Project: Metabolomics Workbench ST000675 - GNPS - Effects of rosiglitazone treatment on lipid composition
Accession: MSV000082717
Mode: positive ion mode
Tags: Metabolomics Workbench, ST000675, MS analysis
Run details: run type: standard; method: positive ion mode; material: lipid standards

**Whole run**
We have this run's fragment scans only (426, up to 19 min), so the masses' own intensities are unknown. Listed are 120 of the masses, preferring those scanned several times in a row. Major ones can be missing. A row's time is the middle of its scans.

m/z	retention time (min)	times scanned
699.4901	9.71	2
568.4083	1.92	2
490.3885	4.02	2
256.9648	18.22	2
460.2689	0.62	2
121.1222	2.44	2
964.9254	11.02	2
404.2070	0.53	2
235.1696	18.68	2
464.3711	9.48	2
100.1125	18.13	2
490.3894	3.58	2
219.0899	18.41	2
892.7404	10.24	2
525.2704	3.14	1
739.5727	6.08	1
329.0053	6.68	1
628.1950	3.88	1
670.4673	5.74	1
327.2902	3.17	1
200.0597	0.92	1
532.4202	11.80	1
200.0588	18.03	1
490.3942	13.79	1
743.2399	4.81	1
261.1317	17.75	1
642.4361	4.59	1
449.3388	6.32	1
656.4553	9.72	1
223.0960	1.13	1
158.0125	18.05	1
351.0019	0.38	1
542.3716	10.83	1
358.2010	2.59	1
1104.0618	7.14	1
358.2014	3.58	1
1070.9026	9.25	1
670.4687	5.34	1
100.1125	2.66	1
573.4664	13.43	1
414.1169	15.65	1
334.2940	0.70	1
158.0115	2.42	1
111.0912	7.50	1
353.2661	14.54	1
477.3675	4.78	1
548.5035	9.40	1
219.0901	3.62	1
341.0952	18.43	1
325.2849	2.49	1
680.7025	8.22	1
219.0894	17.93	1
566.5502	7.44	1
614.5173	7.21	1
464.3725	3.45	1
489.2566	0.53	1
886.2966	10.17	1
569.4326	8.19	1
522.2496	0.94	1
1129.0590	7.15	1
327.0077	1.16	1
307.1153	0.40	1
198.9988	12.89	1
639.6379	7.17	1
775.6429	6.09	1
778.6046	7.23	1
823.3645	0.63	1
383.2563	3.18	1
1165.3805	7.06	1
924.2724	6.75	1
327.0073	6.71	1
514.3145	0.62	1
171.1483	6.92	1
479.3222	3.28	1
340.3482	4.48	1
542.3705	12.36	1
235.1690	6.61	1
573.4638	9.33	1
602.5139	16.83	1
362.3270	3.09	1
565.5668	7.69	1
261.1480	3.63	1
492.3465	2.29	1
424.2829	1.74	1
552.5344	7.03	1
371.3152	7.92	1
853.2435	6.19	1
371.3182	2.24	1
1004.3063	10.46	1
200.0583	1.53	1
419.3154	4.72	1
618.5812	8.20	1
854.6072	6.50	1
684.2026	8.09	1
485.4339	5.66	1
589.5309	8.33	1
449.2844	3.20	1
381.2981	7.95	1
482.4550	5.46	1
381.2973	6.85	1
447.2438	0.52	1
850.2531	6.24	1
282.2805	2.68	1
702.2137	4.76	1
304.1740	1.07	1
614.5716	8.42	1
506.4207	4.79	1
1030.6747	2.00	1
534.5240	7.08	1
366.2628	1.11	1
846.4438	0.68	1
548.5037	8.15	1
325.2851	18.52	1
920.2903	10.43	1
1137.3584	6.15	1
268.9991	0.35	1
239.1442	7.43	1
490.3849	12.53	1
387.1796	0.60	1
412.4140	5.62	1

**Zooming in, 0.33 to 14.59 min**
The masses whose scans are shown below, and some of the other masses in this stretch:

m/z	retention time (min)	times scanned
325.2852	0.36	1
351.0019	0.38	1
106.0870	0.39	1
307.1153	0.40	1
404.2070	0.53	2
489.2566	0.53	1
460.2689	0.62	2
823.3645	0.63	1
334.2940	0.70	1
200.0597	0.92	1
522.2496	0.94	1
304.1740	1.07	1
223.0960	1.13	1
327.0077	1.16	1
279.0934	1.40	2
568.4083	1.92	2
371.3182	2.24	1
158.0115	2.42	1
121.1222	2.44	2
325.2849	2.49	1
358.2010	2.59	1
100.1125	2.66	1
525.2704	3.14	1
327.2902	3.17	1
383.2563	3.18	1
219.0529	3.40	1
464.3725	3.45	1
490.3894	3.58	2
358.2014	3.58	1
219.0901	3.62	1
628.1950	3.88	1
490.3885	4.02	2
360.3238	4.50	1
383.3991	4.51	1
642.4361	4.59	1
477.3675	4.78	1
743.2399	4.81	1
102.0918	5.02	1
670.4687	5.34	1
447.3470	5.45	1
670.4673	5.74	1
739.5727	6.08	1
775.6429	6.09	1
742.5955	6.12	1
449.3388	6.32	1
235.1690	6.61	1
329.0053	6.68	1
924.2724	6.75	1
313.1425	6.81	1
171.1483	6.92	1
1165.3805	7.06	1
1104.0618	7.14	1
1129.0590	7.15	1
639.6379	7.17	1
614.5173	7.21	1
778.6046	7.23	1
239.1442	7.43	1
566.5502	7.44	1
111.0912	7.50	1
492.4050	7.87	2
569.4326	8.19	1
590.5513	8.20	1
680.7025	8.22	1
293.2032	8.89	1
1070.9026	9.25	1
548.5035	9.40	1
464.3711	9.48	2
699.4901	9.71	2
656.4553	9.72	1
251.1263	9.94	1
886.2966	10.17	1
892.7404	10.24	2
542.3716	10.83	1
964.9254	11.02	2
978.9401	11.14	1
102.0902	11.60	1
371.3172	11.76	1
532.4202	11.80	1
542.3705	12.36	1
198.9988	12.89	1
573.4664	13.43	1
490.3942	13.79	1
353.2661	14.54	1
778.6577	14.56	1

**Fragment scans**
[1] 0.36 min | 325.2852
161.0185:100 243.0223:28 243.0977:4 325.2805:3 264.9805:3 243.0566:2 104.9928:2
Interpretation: Ion formula probably C19H37N2O2+. A better scan would help confirm this. Some main peaks are unassigned, so the spectrum may be mixed.

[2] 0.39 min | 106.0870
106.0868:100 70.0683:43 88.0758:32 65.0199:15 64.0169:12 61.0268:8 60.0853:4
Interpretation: Mass differences fit H2O to 88.0758. By mass alone: 88.0758 C4H10NO+. Formula: undetermined. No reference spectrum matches.

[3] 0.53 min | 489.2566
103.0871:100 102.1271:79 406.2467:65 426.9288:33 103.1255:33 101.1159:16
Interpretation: By mass alone: 103.0871 C4H11N2O+, 102.1271 C6H16N+. Formula: undetermined. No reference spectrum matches.

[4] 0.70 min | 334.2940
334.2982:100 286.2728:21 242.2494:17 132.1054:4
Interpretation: Ion formula probably C18H40NO4+. Estimated probability 0.54.
Peak formulas, by exact mass:
  242.2494 C15H32NO+
  286.2728 C17H36NO2+
  334.2982 precursor

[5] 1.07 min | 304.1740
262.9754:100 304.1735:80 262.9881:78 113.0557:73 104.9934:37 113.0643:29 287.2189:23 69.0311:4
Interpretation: Ion formula probably C14H26NO6+. The call may need more than this one scan. Some main peaks are unassigned, so the spectrum may be mixed.

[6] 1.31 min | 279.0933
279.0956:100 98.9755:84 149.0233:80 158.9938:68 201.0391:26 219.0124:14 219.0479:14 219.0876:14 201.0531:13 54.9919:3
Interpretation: Composition C18H16OP+; not identified further. A better scan would help confirm this. Some main peaks are unassigned, so the spectrum may be mixed.

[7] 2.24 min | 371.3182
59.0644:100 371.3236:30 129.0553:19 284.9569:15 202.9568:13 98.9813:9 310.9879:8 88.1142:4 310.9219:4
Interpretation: Ion formula probably C22H43O4+. A better scan would help confirm this.

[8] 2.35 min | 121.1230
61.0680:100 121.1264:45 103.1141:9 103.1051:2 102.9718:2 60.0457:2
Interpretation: Ion formula probably C6H17O2+. Some main peaks are unassigned, so the spectrum may be mixed.

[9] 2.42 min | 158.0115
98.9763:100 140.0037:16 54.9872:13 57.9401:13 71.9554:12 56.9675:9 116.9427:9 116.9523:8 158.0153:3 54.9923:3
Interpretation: Reads as inorganic or metal-containing ion. Estimated probability 0.80.

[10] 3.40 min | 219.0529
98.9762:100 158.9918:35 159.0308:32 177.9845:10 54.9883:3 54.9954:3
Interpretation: Reads as metal adduct ion. Estimated probability 0.60.

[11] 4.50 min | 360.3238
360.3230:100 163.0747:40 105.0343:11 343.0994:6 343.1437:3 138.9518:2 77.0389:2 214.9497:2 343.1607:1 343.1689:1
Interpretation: Ion formula probably C22H43NNaO+. This ion alone may not settle the call.

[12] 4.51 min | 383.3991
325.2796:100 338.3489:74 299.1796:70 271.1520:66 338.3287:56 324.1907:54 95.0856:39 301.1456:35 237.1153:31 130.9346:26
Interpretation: Ion formula probably C24H51N2O+. A better scan would help confirm this.

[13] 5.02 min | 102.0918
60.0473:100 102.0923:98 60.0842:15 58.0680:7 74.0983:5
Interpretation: Ion formula probably C5H12NO+.

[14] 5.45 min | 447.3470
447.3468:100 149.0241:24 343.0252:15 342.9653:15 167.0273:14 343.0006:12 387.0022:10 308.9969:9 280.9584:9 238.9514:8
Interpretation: Tentatively Didecyl phthalate, CCCCCCCCCCOC(=O)c1ccccc1C(=O)OCCCCCCCCCC or a related isomer (C28H46O4, [M+H]+).

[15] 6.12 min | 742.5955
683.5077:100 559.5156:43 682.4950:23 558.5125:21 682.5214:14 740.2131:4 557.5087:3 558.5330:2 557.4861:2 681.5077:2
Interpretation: Ranked ion formulas (unconfirmed): C46H80NO6+, score 0.34. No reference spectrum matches.

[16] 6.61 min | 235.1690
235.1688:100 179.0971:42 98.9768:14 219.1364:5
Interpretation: Ion formula probably C15H23O2+.

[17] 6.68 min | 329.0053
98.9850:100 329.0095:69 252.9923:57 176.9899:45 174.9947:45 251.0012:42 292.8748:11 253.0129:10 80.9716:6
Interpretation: Formula: undetermined. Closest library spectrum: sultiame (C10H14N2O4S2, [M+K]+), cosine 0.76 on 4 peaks; too weak to name it.

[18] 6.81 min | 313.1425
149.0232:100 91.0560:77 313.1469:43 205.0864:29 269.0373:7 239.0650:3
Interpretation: [M+H]+ of C19H20O4; probably Benzyl butyl phthalate, CCCCOC(=O)c1ccccc1C(=O)OCc1ccccc1 or a near isomer. Estimated probability 0.81. Class: Benzene and substituted derivatives.
Ranked candidates for C19H20O4 [M+H]+:
  Benzyl butyl phthalate, CCCCOC(=O)c1ccccc1C(=O)OCc1ccccc1 (45%)
  not listed (55%)
Peak formulas, by exact mass:
  91.0560 C7H7+
  149.0232 C8H5O3+
  205.0864 C12H13O3+
  313.1469 precursor

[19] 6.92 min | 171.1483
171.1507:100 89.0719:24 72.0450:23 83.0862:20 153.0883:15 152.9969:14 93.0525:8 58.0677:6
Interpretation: [M+H]+ of C9H18N2O; best candidate, uncertain: 3-Cyclohexyl-1,1-dimethylurea, CN(C)C(=O)NC1CCCCC1. Estimated probability 0.61.
Ranked candidates for C9H18N2O [M+H]+:
  3-Cyclohexyl-1,1-dimethylurea, CN(C)C(=O)NC1CCCCC1 (61%)
  not listed (39%)
Peak formulas, by exact mass:
  72.0450 C3H6NO+
  83.0862 C6H11+
  89.0719 C3H9N2O+
  171.1507 precursor

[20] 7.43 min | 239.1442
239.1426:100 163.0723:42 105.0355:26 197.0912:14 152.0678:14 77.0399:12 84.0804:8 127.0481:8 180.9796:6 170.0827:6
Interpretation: Formula: undetermined. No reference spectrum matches.

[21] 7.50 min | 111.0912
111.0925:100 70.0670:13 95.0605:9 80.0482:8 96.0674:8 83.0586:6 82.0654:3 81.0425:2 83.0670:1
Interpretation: Composition C6H11N2+; not identified further. Estimated probability 1.00.
Peak formulas, by exact mass:
  80.0482 C5H6N+
  82.0654 C5H8N+
  95.0605 C5H7N2+
  111.0925 precursor

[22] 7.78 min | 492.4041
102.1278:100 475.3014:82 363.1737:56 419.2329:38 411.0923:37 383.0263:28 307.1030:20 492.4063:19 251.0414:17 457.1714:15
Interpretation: Ion formula probably C30H54NO4+. The call may need more than this one scan. Some main peaks are unassigned, so the spectrum may be mixed.

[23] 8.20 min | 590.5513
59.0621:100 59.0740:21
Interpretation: Ion formula probably C38H72NO3+. This ion alone may not settle the call.

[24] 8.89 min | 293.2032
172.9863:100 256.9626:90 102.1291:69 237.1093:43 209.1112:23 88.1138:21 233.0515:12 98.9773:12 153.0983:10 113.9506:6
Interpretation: By mass alone: 102.1291 C6H16N+, 88.1138 C5H14N+. Formula: undetermined. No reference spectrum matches.

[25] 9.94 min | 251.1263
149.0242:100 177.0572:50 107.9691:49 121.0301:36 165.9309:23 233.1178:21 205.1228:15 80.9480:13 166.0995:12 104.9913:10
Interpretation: Mass differences fit H2O to 233.1178, CH2O2 to 205.1228. Formula: undetermined. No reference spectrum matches.

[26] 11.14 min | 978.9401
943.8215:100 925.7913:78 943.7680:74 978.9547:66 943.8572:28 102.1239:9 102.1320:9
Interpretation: Ion formula probably C62H124NO6+.

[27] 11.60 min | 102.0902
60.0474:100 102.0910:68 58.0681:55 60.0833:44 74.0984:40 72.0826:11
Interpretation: Ion formula probably C5H12NO+.

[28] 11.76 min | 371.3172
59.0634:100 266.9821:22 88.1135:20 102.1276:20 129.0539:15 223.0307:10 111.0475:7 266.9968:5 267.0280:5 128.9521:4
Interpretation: By mass alone: 102.1276 C6H16N+, 88.1135 C5H14N+. Formula: undetermined. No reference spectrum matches.

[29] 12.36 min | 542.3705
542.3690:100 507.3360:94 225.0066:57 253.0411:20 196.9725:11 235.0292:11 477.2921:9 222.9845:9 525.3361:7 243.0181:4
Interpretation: Mass differences fit H2O + NH3 to 507.3360. Ranked ion formulas (unconfirmed): C26H58NO6P2+, score 0.22. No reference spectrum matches.

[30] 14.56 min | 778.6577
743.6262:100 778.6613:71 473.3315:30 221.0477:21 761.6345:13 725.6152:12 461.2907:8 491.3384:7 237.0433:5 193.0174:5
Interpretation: Mass differences fit NH3 to 761.6345, H2O + NH3 to 743.6262. Formula: undetermined. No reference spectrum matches.

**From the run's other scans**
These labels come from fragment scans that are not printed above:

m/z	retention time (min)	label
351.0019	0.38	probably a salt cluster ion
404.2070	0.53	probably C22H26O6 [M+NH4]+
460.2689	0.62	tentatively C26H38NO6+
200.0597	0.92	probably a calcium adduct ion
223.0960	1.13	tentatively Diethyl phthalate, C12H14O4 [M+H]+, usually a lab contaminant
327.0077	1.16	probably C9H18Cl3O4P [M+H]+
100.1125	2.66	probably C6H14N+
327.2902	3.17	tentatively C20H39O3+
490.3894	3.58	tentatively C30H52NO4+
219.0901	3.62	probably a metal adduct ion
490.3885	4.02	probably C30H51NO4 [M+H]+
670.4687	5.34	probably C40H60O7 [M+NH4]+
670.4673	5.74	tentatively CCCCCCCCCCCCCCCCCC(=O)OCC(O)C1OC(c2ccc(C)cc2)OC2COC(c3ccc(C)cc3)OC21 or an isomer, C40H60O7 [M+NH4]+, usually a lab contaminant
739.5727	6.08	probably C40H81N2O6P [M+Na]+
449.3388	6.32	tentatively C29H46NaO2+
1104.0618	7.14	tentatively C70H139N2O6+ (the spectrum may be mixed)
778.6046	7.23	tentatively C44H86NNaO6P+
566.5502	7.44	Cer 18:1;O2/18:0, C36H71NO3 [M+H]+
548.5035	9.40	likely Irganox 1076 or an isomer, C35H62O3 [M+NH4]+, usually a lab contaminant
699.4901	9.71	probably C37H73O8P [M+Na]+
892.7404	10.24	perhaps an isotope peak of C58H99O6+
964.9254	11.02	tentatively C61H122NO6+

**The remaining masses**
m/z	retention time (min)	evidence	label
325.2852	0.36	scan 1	tentatively C19H37N2O2+ (the spectrum may be mixed)
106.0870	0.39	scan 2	no label
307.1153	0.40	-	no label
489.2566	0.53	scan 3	no label
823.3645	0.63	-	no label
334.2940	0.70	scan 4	tentatively C18H40NO4+
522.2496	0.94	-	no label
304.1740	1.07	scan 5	tentatively C14H26NO6+ (the spectrum may be mixed)
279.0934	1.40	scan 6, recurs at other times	probably C18H16OP+ (the spectrum may be mixed) (perhaps background, or a peak's tail)
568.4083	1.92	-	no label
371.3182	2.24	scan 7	tentatively C22H43O4+
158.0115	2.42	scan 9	probably an inorganic or metal-containing ion
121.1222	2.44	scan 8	tentatively C6H17O2+ (the spectrum may be mixed)
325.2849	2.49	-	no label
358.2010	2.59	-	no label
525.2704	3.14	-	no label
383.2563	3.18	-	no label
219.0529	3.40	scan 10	probably a metal adduct ion
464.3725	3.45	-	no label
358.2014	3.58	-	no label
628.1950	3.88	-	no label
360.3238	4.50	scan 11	tentatively C22H43NNaO+
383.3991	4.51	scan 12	tentatively C24H51N2O+
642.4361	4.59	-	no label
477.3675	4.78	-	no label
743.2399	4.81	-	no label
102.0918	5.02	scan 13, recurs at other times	tentatively C5H12NO+ (perhaps background, or a peak's tail)
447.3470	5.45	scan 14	tentatively Didecyl phthalate or an isomer, C28H46O4 [M+H]+, usually a lab contaminant
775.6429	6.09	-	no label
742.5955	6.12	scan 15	no label
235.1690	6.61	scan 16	tentatively C15H23O2+
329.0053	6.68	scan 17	no label
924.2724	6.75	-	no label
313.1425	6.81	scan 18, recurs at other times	likely Benzyl butyl phthalate or an isomer, C19H20O4 [M+H]+, usually a lab contaminant (perhaps background, or a peak's tail)
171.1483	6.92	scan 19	tentatively 3-Cyclohexyl-1,1-dimethylurea, C9H18N2O [M+H]+
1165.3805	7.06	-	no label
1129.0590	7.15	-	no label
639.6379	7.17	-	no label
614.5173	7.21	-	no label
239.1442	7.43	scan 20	no label
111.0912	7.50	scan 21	C6H11N2+
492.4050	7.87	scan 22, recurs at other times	tentatively C30H54NO4+ (the spectrum may be mixed) (perhaps background, or a peak's tail)
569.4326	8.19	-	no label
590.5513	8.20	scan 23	tentatively C38H72NO3+
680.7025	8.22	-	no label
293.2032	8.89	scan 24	no label
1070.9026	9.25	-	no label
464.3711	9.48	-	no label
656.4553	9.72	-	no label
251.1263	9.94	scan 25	no label
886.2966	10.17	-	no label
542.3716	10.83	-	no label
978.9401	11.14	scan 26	tentatively C62H124NO6+
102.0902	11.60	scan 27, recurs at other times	tentatively C5H12NO+ (perhaps background, or a peak's tail)
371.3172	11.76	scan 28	no label
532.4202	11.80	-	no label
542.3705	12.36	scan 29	no label
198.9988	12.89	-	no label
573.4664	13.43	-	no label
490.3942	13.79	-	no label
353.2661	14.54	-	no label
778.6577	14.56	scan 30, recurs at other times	no label (perhaps background, or a peak's tail)